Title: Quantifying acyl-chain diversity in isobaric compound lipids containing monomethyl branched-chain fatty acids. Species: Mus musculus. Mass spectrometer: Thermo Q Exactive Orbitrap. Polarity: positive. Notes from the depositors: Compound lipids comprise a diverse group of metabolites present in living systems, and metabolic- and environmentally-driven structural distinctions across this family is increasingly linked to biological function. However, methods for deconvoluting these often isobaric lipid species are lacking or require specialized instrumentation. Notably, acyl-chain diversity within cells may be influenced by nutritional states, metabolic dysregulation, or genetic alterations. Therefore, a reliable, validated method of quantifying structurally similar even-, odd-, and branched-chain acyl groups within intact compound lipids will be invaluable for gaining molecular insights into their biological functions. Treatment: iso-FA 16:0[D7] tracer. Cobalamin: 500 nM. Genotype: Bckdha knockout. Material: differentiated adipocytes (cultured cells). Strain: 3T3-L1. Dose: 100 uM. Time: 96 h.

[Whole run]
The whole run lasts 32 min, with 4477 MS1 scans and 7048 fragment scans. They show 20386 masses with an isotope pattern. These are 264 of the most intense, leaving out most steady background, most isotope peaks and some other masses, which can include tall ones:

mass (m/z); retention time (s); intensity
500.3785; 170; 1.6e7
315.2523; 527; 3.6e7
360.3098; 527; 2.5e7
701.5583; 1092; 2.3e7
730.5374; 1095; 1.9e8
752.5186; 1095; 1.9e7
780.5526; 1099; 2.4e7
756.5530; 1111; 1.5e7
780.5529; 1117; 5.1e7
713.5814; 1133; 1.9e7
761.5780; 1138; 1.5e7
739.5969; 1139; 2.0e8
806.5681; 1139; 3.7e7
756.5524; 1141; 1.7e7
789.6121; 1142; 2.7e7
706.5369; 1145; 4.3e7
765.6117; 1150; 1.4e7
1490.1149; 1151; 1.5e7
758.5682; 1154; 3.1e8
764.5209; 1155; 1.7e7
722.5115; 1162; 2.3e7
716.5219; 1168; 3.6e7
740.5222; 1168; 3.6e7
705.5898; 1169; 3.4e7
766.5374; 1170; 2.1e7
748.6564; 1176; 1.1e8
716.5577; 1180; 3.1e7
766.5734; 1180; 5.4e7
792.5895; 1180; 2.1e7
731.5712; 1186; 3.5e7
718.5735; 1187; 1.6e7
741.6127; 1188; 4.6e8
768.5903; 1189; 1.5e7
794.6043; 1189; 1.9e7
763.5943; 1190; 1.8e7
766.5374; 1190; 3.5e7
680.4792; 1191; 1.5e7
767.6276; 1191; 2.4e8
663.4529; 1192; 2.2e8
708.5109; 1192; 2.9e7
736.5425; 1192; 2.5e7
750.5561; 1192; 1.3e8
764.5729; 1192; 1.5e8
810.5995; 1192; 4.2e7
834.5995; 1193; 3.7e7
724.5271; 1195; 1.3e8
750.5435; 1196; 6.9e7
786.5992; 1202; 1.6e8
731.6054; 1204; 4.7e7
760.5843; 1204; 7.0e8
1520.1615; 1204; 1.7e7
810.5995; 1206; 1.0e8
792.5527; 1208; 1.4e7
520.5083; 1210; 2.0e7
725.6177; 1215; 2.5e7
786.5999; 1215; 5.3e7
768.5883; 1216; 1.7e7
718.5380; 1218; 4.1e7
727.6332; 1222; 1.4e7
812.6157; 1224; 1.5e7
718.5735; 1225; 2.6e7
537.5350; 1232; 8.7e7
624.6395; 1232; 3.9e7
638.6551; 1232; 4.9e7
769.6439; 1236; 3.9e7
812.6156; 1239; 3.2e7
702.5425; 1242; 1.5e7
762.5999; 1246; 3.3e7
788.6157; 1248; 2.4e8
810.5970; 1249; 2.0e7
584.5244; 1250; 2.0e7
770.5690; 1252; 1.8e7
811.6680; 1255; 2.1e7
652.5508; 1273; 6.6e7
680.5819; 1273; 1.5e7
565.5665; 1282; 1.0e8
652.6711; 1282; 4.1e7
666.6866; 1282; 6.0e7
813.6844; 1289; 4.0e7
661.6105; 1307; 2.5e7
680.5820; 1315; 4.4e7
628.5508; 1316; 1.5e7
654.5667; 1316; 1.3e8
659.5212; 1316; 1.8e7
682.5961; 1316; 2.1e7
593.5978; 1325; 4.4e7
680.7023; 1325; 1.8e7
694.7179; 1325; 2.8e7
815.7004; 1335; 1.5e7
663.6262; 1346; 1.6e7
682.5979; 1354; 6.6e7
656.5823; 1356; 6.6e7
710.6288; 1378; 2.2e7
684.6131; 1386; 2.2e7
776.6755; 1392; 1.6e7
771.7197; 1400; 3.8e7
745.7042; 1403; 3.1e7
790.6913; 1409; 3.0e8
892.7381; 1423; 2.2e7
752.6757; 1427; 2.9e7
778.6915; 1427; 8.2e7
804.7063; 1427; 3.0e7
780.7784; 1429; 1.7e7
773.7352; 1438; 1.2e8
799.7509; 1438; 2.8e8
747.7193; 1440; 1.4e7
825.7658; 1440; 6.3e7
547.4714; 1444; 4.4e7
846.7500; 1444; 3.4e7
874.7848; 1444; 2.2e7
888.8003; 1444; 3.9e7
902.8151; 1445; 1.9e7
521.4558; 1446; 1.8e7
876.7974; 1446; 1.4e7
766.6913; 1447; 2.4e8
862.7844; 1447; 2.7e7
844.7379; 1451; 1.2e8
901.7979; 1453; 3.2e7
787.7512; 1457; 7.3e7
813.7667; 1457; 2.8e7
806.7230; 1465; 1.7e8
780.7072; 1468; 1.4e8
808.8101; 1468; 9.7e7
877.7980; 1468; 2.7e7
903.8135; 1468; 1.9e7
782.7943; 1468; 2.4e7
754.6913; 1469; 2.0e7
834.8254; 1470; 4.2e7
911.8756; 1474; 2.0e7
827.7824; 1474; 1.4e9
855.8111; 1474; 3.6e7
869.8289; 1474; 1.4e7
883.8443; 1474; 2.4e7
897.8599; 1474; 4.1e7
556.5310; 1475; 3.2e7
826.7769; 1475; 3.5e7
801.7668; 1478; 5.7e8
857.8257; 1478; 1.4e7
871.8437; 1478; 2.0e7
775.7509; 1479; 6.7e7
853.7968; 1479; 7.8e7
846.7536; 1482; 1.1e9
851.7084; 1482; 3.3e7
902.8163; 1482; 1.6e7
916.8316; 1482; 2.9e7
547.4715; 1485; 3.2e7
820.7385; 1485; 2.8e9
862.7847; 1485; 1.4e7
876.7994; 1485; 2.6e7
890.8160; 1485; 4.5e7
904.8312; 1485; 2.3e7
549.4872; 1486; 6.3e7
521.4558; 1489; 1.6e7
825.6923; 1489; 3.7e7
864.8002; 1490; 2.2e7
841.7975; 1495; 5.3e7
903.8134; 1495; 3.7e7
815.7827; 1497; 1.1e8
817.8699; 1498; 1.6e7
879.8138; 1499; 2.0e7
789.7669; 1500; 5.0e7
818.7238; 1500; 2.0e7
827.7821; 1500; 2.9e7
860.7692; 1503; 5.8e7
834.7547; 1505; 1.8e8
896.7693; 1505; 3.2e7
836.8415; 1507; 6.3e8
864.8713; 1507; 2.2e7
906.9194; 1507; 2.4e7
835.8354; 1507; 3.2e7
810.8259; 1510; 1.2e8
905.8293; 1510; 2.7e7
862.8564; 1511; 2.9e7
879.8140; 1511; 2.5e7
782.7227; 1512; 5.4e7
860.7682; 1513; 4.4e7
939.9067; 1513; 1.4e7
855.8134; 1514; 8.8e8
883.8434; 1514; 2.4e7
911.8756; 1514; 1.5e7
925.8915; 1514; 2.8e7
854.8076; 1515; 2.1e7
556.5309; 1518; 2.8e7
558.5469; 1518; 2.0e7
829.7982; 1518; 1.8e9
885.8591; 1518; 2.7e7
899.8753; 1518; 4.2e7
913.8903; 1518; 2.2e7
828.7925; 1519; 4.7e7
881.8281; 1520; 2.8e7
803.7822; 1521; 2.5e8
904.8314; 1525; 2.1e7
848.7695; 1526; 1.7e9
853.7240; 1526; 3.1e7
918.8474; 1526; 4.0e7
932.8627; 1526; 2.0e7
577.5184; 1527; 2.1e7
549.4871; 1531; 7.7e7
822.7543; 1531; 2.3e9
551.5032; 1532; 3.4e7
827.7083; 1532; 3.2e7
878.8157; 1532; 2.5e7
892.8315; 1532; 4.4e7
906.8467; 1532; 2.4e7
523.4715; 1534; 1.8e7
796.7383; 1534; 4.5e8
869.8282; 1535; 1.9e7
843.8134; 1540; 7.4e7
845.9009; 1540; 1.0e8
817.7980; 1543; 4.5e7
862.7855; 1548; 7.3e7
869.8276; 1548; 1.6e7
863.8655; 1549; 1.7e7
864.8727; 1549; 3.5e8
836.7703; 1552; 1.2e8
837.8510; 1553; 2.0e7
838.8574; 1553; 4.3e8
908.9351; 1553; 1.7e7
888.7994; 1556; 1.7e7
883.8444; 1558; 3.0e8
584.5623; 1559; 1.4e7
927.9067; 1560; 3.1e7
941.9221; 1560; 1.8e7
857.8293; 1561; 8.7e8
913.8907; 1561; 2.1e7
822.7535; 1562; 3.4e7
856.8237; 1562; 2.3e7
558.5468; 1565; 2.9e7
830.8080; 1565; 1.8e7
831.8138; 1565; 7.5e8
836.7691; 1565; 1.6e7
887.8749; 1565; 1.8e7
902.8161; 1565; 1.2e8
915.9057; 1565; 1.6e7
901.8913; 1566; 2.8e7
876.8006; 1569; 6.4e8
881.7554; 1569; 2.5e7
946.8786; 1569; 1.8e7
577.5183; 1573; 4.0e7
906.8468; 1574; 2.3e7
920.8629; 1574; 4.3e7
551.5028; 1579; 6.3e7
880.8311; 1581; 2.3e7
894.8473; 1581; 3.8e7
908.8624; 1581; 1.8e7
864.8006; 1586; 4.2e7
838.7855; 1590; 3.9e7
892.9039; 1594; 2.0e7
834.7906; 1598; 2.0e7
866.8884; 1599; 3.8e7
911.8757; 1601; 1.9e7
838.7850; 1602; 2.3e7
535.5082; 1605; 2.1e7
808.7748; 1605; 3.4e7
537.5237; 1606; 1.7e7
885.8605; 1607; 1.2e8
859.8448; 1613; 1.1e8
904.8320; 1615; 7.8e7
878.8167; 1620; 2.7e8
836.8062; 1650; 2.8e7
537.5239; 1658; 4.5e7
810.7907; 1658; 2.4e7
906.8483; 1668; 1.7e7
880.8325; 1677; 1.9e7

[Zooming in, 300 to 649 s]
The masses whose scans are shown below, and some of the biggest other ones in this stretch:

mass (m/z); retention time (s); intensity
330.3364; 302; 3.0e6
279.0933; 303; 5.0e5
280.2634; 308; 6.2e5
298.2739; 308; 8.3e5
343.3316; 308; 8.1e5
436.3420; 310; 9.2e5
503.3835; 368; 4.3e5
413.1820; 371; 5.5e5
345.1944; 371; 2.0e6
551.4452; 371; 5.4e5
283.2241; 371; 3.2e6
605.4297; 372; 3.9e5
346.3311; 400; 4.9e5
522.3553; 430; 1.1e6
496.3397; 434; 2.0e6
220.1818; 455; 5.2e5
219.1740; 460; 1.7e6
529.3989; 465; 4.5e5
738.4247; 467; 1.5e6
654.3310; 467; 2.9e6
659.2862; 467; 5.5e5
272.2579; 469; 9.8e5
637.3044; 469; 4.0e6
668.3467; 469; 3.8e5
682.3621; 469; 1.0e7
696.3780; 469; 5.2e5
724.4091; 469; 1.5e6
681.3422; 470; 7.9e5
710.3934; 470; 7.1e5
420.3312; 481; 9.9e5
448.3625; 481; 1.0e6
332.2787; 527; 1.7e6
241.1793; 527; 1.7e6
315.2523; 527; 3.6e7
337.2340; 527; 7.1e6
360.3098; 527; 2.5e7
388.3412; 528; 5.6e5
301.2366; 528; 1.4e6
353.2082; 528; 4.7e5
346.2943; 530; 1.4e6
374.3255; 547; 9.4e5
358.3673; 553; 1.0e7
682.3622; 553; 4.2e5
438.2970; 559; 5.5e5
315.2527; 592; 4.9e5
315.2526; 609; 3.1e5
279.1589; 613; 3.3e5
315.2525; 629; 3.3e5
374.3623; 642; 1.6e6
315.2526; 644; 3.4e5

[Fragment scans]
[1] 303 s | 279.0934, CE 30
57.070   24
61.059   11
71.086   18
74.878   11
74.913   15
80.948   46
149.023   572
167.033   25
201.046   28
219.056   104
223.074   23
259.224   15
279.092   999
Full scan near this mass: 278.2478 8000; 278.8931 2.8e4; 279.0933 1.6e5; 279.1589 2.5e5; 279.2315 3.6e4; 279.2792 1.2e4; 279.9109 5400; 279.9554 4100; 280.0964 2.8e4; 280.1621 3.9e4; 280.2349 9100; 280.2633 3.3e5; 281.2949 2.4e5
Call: Tentative composition C18H16OP+. This spectrum alone may not be enough to confirm it. The spectrum may be mixed.

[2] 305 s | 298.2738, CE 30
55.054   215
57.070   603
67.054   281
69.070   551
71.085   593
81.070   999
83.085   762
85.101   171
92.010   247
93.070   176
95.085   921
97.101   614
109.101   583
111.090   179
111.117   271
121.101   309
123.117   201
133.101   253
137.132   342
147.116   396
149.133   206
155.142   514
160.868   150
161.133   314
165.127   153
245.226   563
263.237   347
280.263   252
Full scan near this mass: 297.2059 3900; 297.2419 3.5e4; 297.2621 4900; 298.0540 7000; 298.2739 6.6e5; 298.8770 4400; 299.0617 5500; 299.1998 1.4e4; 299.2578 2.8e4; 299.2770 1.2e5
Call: The ion is C18H36NO2+. Confidence 1.00.
Annotated peaks: 55.054 C4H7+ | 57.070 C4H9+ | 67.054 C5H7+ | 69.070 C5H9+ | 71.085 C5H11+ | 81.070 C6H9+ | 83.085 C6H11+ | 85.101 C6H13+ | 93.070 C7H9+ | 95.085 C7H11+ | 97.101 C7H13+ | 109.101 C8H13+ | 111.117 C8H15+ | 121.101 C9H13+ | 123.117 C9H15+ | 133.101 C10H13+ | 137.132 C10H17+ | 147.116 C11H15+ | 149.133 C11H17+ | 155.142 C10H19O+ | 161.133 C12H17+ | 245.226 C18H29+ | 263.237 C18H31O+ | 280.263 C18H34NO+

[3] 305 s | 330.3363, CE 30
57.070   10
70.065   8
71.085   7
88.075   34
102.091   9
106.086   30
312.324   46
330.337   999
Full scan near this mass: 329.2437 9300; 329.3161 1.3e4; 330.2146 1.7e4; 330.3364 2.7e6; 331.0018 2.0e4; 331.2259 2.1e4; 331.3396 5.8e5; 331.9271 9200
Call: The ion is C20H44NO2+. Confidence 1.00.
Annotated peaks: 57.070 C4H9+ | 71.085 C5H11+ | 312.324 C20H42NO+ | 330.337 C20H44NO2+ (precursor)

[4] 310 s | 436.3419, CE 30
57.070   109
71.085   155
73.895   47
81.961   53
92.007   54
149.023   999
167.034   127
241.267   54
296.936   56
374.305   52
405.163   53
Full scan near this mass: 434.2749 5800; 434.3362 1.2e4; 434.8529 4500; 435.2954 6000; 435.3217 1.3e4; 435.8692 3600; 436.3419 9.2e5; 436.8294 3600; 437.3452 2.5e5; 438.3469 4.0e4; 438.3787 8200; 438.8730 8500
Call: C26H46NO4+; most likely C26H42O4 as [M+NH4]+. No structure assigned. Confidence 0.90. Likely class: Benzene and substituted derivatives.
Structure candidates for C26H42O4 [M+NH4]+, most likely first: Dinonyl phthalate, CCCCCCCCCOC(=O)c1ccccc1C(=O)OCCCCCCCCC, p=11% | Octyl decyl phthalate, CCCCCCCCCCOC(=O)c1ccccc1C(=O)OCCCCCCCC, p=5% | 1-O-heptyl 2-O-undecyl benzene-1,2-dicarboxylate, CCCCCCCCCCCOC(=O)c1ccccc1C(=O)OCCCCCCC, p=4% | bis(2-ethylheptyl) benzene-1,2-dicarboxylate, CCCCCC(CC)COC(=O)c1ccccc1C(=O)OCC(CC)CCCCC, p=3% | something else, p=77%
Annotated peaks: 57.070 C4H9+ | 71.085 C5H11+ | 149.023 C8H5O3+ | 167.034 C8H7O4+ | 374.305 C24H40NO2+

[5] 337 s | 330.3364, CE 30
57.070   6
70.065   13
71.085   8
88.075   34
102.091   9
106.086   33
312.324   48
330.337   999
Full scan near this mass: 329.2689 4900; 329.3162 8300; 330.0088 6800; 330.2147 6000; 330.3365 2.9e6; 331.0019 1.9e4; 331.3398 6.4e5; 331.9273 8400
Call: The ion is C20H44NO2+. Confidence 1.00.
Annotated peaks: 57.070 C4H9+ | 71.085 C5H11+ | 312.324 C20H42NO+ | 330.337 C20H44NO2+ (precursor)

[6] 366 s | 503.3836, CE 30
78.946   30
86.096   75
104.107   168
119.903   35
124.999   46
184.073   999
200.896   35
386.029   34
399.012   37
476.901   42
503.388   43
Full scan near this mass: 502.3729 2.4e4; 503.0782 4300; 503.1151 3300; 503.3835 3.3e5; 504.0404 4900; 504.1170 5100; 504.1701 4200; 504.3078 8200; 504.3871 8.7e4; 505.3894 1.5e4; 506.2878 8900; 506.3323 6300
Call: Low-mass fragments fit 104.107 C5H14NO+, 86.096 C5H12N+. Possible markers: 104.107 (choline).

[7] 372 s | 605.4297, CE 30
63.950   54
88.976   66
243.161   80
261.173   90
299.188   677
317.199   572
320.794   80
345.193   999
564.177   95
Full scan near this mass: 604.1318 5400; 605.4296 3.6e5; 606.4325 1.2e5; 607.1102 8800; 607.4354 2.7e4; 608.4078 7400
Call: Formula candidates: C34H63NaO5P+ 0.09.

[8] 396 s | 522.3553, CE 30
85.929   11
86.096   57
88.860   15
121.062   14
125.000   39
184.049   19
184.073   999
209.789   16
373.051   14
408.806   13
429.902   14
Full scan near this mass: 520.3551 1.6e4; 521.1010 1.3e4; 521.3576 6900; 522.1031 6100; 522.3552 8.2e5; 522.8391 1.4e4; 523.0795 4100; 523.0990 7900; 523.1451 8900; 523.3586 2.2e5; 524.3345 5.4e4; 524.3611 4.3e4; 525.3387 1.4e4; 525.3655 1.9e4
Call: The ion is C26H53NO7P+. Confidence 1.00. Likely class: Glycerophospholipids.
Annotated peaks: 86.096 C5H12N+ | 184.073 C5H15NO4P+

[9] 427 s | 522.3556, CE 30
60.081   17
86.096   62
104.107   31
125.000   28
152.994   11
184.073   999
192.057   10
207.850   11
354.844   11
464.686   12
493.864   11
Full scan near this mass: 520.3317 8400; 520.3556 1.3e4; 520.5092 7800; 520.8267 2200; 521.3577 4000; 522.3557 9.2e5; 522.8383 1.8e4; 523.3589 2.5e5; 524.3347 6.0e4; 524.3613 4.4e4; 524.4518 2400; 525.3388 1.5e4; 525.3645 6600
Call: Fragments are those of a lysophosphatidylcholine. Mass fits LPC 18:1, C26H52NO7P, as [M+H]+. The chain is known only by its carbons and double bonds.
Annotated peaks: 86.096 C5H12N+ | 184.073 C5H15NO4P+

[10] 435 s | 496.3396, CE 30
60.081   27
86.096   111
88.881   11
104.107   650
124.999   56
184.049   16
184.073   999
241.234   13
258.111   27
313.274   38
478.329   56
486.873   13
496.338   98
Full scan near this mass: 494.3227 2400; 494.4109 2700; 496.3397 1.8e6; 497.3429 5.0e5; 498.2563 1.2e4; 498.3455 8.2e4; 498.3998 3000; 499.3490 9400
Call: Lipid: LPC 16:0 (C24H50NO7P, [M+H]+).
Annotated peaks: 86.096 C5H12N+ | 104.107 C5H14NO+ | 124.999 C2H6O4P+ | 184.073 C5H15NO4P+ | 478.329 C24H49NO6P+ | 496.338 C24H51NO7P+ (precursor)

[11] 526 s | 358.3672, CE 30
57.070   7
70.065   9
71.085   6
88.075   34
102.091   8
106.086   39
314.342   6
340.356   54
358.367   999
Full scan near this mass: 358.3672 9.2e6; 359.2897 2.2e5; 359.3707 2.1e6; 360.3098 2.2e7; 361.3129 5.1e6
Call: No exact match. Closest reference: Lauryldiethanolamine, CCCCCCCCCCCCN(CCO)CCO ([M+H]+ 274.2741), shifted by +84.0939 (+C6H12). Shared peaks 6, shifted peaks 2. Formula C22H47NO2, [M+H]+. The scaffold is a hypothesis.
Annotated peaks: 57.070 C4H9+ | 70.065 C4H8N+ | 71.085 C5H11+ | 88.075 C4H10NO+ | 102.091 C5H12NO+ | 106.086 C4H12NO2+ | 314.342 C20H44NO+ | 340.356 C22H46NO+ | 358.367 C22H48NO2+ (precursor)

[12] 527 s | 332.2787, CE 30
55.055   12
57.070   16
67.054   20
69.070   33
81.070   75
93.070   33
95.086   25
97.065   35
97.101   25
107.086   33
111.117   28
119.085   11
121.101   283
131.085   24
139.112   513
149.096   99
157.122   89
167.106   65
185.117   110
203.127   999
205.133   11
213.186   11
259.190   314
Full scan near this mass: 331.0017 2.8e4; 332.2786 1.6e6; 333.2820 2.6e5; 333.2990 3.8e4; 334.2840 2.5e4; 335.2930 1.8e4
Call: Dibutyl sebacate, CCCCOC(=O)CCCCCCCCC(=O)OCCCC; C18H34O4, [M+NH4]+. No standard was run. Confidence 0.93. Likely class: Fatty Acyls.
Structure candidates for C18H34O4 [M+NH4]+, most likely first: Dibutyl sebacate, CCCCOC(=O)CCCCCCCCC(=O)OCCCC, p=93% | something else, p=7%
Annotated peaks: 81.070 C6H9+ | 121.101 C9H13+ | 139.112 C9H15O+ | 149.096 C10H13O+ | 157.122 C9H17O2+ (*CCCCC(=O)OCCCC) | 167.106 C10H15O2+ | 203.127 C10H19O4+ | 259.190 C14H27O4+ (*OC(=O)CCCCCCCCC(=O)OCCCC)

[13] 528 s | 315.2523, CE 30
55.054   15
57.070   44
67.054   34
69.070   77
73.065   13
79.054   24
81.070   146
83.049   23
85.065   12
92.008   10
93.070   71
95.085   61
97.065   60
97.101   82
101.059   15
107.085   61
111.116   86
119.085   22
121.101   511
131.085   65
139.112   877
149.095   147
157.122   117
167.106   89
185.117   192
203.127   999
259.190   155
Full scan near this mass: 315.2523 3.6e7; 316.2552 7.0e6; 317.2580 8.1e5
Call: Appears at about the same time as scan 12, and the two masses fit one molecule, C18H34O4, as [M+NH4]+ there and [M+H]+ here. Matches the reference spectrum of Dibutyl sebacate. Formula C18H34O4, ion [M+H]+, structure CCCCOC(=O)CCCCCCCCC(=O)OCCCC. Class: Lipids and lipid-like molecules > Fatty Acyls.
Annotated peaks: 55.054 C4H7+ | 57.070 C4H9+ (*CCCC) | 67.054 C5H7+ | 69.070 C5H9+ | 73.065 C4H9O+ (*OCCCC) | 79.054 C6H7+ | 81.070 C6H9+ | 83.049 C5H7O+ | 85.065 C5H9O+ | 93.070 C7H9+ | 95.085 C7H11+ | 97.065 C6H9O+ | 97.101 C7H13+ | 101.059 C5H9O2+ (*C(=O)OCCCC) | 107.085 C8H11+ | 111.116 C8H15+ | 119.085 C9H11+ | 121.101 C9H13+ | 131.085 C10H11+ | 139.112 C9H15O+ | 149.095 C10H13O+ | 157.122 C9H17O2+ (*CCCCC(=O)OCCCC) | 167.106 C10H15O2+ | 185.117 C10H17O3+ | 203.127 C10H19O4+ | 259.190 C14H27O4+ (*OC(=O)CCCCCCCCC(=O)OCCCC)

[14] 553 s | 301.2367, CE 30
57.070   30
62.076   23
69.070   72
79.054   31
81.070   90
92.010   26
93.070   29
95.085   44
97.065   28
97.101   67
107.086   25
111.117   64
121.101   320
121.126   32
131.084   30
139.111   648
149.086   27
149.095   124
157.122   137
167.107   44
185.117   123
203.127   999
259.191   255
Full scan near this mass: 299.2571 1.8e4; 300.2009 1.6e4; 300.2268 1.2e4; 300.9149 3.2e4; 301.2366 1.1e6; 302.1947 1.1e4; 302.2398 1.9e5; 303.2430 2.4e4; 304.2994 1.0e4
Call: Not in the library, but it fragments like Dibutyl sebacate (CCCCOC(=O)CCCCCCCCC(=O)OCCCC) offset by -14.0157 = -CH2. (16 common, 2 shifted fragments) So [M+H]+ of C17H32O4. Likely change: one CH2 fewer (demethylated form or lower homolog). Treat the relationship as a lead only.
Annotated peaks: 57.070 C4H9+ | 69.070 C5H9+ | 79.054 C6H7+ | 81.070 C6H9+ | 93.070 C7H9+ | 95.085 C7H11+ | 97.065 C6H9O+ | 97.101 C7H13+ | 107.086 C8H11+ | 111.117 C8H15+ | 121.101 C9H13+ | 139.111 C9H15O+ | 149.095 C10H13O+ | 157.122 C9H17O2+ | 185.117 C10H17O3+ | 203.127 C10H19O4+ | 259.191 C14H27O4+

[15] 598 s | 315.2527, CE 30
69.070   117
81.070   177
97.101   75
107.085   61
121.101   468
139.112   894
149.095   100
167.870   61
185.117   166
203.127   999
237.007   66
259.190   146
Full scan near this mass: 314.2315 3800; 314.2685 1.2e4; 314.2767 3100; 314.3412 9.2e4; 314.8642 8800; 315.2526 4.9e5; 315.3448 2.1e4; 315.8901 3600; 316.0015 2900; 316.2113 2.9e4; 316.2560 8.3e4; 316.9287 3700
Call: Putatively Dibutyl sebacate (C18H34O4, [M+H]+): CCCCOC(=O)CCCCCCCCC(=O)OCCCC. Class: Lipids and lipid-like molecules > Fatty Acyls.
Annotated peaks: 69.070 C5H9+ | 81.070 C6H9+ | 97.101 C7H13+ | 107.085 C8H11+ | 121.101 C9H13+ | 139.112 C9H15O+ | 149.095 C10H13O+ | 185.117 C10H17O3+ | 203.127 C10H19O4+ | 259.190 C14H27O4+ (*OC(=O)CCCCCCCCC(=O)OCCCC)

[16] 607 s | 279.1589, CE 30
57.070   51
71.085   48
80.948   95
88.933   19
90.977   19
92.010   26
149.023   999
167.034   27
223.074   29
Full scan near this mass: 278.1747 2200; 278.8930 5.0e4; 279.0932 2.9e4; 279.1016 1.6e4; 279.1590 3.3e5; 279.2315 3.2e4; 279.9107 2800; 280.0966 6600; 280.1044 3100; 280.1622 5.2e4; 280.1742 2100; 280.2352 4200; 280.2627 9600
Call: The ion is C16H23O4+. Confidence 1.00. Likely class: Benzene and substituted derivatives.
Annotated peaks: 57.070 C4H9+ | 71.085 C5H11+ | 149.023 C8H5O3+

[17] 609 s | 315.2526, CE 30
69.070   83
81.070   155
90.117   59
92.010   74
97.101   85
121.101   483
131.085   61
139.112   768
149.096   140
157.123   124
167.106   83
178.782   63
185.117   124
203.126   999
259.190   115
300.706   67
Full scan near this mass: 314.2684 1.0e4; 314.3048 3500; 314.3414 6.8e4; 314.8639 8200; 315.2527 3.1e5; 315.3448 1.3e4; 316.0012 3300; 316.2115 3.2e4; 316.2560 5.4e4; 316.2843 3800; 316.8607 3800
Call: Level 2: Dibutyl sebacate | C18H34O4 | [M+H]+ | CCCCOC(=O)CCCCCCCCC(=O)OCCCC. Compound class: Lipids and lipid-like molecules > Fatty Acyls.
Annotated peaks: 69.070 C5H9+ | 81.070 C6H9+ | 97.101 C7H13+ | 121.101 C9H13+ | 131.085 C10H11+ | 139.112 C9H15O+ | 149.096 C10H13O+ | 157.123 C9H17O2+ (*CCCCC(=O)OCCCC) | 167.106 C10H15O2+ | 185.117 C10H17O3+ | 203.126 C10H19O4+ | 259.190 C14H27O4+ (*OC(=O)CCCCCCCCC(=O)OCCCC)

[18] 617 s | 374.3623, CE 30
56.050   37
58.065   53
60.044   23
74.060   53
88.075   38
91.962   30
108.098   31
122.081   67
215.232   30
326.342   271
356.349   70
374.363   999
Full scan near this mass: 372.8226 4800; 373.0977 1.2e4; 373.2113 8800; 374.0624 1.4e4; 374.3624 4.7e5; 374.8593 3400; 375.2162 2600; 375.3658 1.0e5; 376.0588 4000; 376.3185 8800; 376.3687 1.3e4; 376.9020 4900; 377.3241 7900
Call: The ion is C22H48NO3+. Confidence 0.93.
Annotated peaks: 56.050 C3H6N+ | 58.065 C3H8N+ | 60.044 C2H6NO+ | 74.060 C3H8NO+ | 88.075 C4H10NO+ | 122.081 C4H12NO3+ | 326.342 C21H44NO+ | 374.363 C22H48NO3+ (precursor)

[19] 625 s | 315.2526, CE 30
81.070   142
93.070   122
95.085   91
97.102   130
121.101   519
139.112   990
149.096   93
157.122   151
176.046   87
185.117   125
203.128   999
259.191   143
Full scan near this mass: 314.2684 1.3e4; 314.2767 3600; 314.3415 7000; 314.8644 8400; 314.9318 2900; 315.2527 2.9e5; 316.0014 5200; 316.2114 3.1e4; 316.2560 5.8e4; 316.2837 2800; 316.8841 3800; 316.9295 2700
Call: [M+H]+, C18H34O4, CCCCOC(=O)CCCCCCCCC(=O)OCCCC, Dibutyl sebacate [level 2]. Compound class: Lipids and lipid-like molecules > Fatty Acyls.
Annotated peaks: 81.070 C6H9+ | 93.070 C7H9+ | 95.085 C7H11+ | 97.102 C7H13+ | 121.101 C9H13+ | 139.112 C9H15O+ | 149.096 C10H13O+ | 157.122 C9H17O2+ (*CCCCC(=O)OCCCC) | 185.117 C10H17O3+ | 203.128 C10H19O4+

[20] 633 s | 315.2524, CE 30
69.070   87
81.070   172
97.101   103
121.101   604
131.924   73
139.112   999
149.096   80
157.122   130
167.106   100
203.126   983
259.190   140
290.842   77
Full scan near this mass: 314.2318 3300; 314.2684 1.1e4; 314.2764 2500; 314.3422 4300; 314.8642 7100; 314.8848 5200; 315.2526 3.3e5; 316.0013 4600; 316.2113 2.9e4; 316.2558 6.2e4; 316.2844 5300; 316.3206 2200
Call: C18H34O4, seen as [M+H]+. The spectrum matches Dibutyl sebacate, CCCCOC(=O)CCCCCCCCC(=O)OCCCC (MSI level 2). (Lipids and lipid-like molecules / Fatty Acyls).
Annotated peaks: 69.070 C5H9+ | 81.070 C6H9+ | 97.101 C7H13+ | 121.101 C9H13+ | 139.112 C9H15O+ | 149.096 C10H13O+ | 157.122 C9H17O2+ (*CCCCC(=O)OCCCC) | 167.106 C10H15O2+ | 259.190 C14H27O4+ (*OC(=O)CCCCCCCCC(=O)OCCCC)

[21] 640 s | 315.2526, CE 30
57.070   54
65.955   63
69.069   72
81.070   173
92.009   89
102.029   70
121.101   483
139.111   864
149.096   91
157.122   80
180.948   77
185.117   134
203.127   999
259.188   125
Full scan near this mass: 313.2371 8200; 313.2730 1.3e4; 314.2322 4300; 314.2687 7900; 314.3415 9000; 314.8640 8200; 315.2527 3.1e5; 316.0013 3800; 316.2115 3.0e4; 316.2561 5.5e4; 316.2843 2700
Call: [M+H]+, C18H34O4, CCCCOC(=O)CCCCCCCCC(=O)OCCCC, Dibutyl sebacate [level 2]. Class: Lipids and lipid-like molecules / Fatty Acyls.
Annotated peaks: 69.069 C5H9+ | 81.070 C6H9+ | 121.101 C9H13+ | 139.111 C9H15O+ | 149.096 C10H13O+ | 157.122 C9H17O2+ (*CCCCC(=O)OCCCC) | 185.117 C10H17O3+ | 203.127 C10H19O4+

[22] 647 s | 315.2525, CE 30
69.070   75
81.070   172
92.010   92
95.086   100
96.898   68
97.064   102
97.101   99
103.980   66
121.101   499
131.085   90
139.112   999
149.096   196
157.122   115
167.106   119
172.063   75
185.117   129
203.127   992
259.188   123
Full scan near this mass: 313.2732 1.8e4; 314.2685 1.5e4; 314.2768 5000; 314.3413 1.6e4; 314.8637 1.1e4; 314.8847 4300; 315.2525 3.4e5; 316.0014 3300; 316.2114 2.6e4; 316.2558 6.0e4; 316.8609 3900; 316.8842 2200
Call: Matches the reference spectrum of Dibutyl sebacate. Formula C18H34O4, ion [M+H]+, structure CCCCOC(=O)CCCCCCCCC(=O)OCCCC. Belongs to Fatty Acyls.
Annotated peaks: 69.070 C5H9+ | 81.070 C6H9+ | 95.086 C7H11+ | 97.064 C6H9O+ | 97.101 C7H13+ | 121.101 C9H13+ | 131.085 C10H11+ | 139.112 C9H15O+ | 149.096 C10H13O+ | 157.122 C9H17O2+ (*CCCCC(=O)OCCCC) | 167.106 C10H15O2+ | 185.117 C10H17O3+ | 203.127 C10H19O4+

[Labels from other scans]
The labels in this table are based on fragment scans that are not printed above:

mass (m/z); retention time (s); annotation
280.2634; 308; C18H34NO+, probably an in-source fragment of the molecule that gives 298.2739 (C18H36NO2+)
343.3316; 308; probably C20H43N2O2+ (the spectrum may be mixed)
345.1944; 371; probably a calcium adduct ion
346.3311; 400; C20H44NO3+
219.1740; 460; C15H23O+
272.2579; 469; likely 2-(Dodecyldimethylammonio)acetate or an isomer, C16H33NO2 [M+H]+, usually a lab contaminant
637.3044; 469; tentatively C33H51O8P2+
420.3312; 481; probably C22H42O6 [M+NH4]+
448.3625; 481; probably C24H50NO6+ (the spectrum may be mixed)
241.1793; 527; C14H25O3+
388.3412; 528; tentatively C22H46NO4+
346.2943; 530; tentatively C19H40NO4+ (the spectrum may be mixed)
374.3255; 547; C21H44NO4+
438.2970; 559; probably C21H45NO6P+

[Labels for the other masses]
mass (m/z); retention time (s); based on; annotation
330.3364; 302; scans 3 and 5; C20H44NO2+
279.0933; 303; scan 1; tentatively C18H16OP+ (the spectrum may be mixed)
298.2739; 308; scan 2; C18H36NO2+
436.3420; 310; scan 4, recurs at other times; probably C26H42O4 [M+NH4]+ (perhaps background, or a peak's tail)
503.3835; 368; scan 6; not assigned
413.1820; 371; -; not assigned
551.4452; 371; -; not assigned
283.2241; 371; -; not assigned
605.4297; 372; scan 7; not assigned
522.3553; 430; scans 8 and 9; LPC 18:1, C26H52NO7P [M+H]+
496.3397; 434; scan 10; LPC 16:0, C24H50NO7P [M+H]+
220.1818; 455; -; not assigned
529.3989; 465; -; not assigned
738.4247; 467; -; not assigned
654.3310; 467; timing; probably [M+NH4]+ of the molecule that gives 637.3044 (tentatively C33H50O8P2)
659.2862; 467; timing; probably [M+Na]+ of the molecule that gives 637.3044 (tentatively C33H50O8P2)
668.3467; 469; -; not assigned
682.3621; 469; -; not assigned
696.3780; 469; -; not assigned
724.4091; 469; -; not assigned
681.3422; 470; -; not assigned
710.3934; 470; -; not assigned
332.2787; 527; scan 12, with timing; probably [M+NH4]+ of the molecule that gives 315.2523 (putatively Dibutyl sebacate), usually a lab contaminant
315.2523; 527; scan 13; putatively Dibutyl sebacate, C18H34O4 [M+H]+, usually a lab contaminant
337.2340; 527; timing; probably [M+Na]+ of the molecule that gives 315.2523 (putatively Dibutyl sebacate), usually a lab contaminant
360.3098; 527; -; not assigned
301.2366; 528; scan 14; probably C17H32O4 [M+H]+
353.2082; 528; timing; probably [M+K]+ of the molecule that gives 315.2523 (putatively Dibutyl sebacate), usually a lab contaminant
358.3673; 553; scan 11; probably C22H47NO2 [M+H]+
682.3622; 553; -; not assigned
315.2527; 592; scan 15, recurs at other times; putatively Dibutyl sebacate, C18H34O4 [M+H]+, usually a lab contaminant (perhaps background, or a peak's tail)
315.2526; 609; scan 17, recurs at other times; putatively Dibutyl sebacate, C18H34O4 [M+H]+, usually a lab contaminant (perhaps background, or a peak's tail)
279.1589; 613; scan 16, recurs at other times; C16H23O4+ (perhaps background, or a peak's tail)
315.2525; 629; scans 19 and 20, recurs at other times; putatively Dibutyl sebacate, C18H34O4 [M+H]+, usually a lab contaminant (perhaps background, or a peak's tail)
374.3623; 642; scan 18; C22H48NO3+
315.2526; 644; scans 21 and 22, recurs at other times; putatively Dibutyl sebacate, C18H34O4 [M+H]+, usually a lab contaminant (perhaps background, or a peak's tail)

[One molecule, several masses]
- At 469 s, 3 masses probably come from one molecule, C33H50O8P2: 637.3044 [M+H]+, 659.2862 [M+Na]+ and 654.3310 [M+NH4]+.
- At 527 s, 4 masses probably come from one molecule, putatively Dibutyl sebacate (C18H34O4), usually a lab contaminant: 315.2523 [M+H]+, 337.2340 [M+Na]+, 332.2787 [M+NH4]+ and 353.2082 [M+K]+.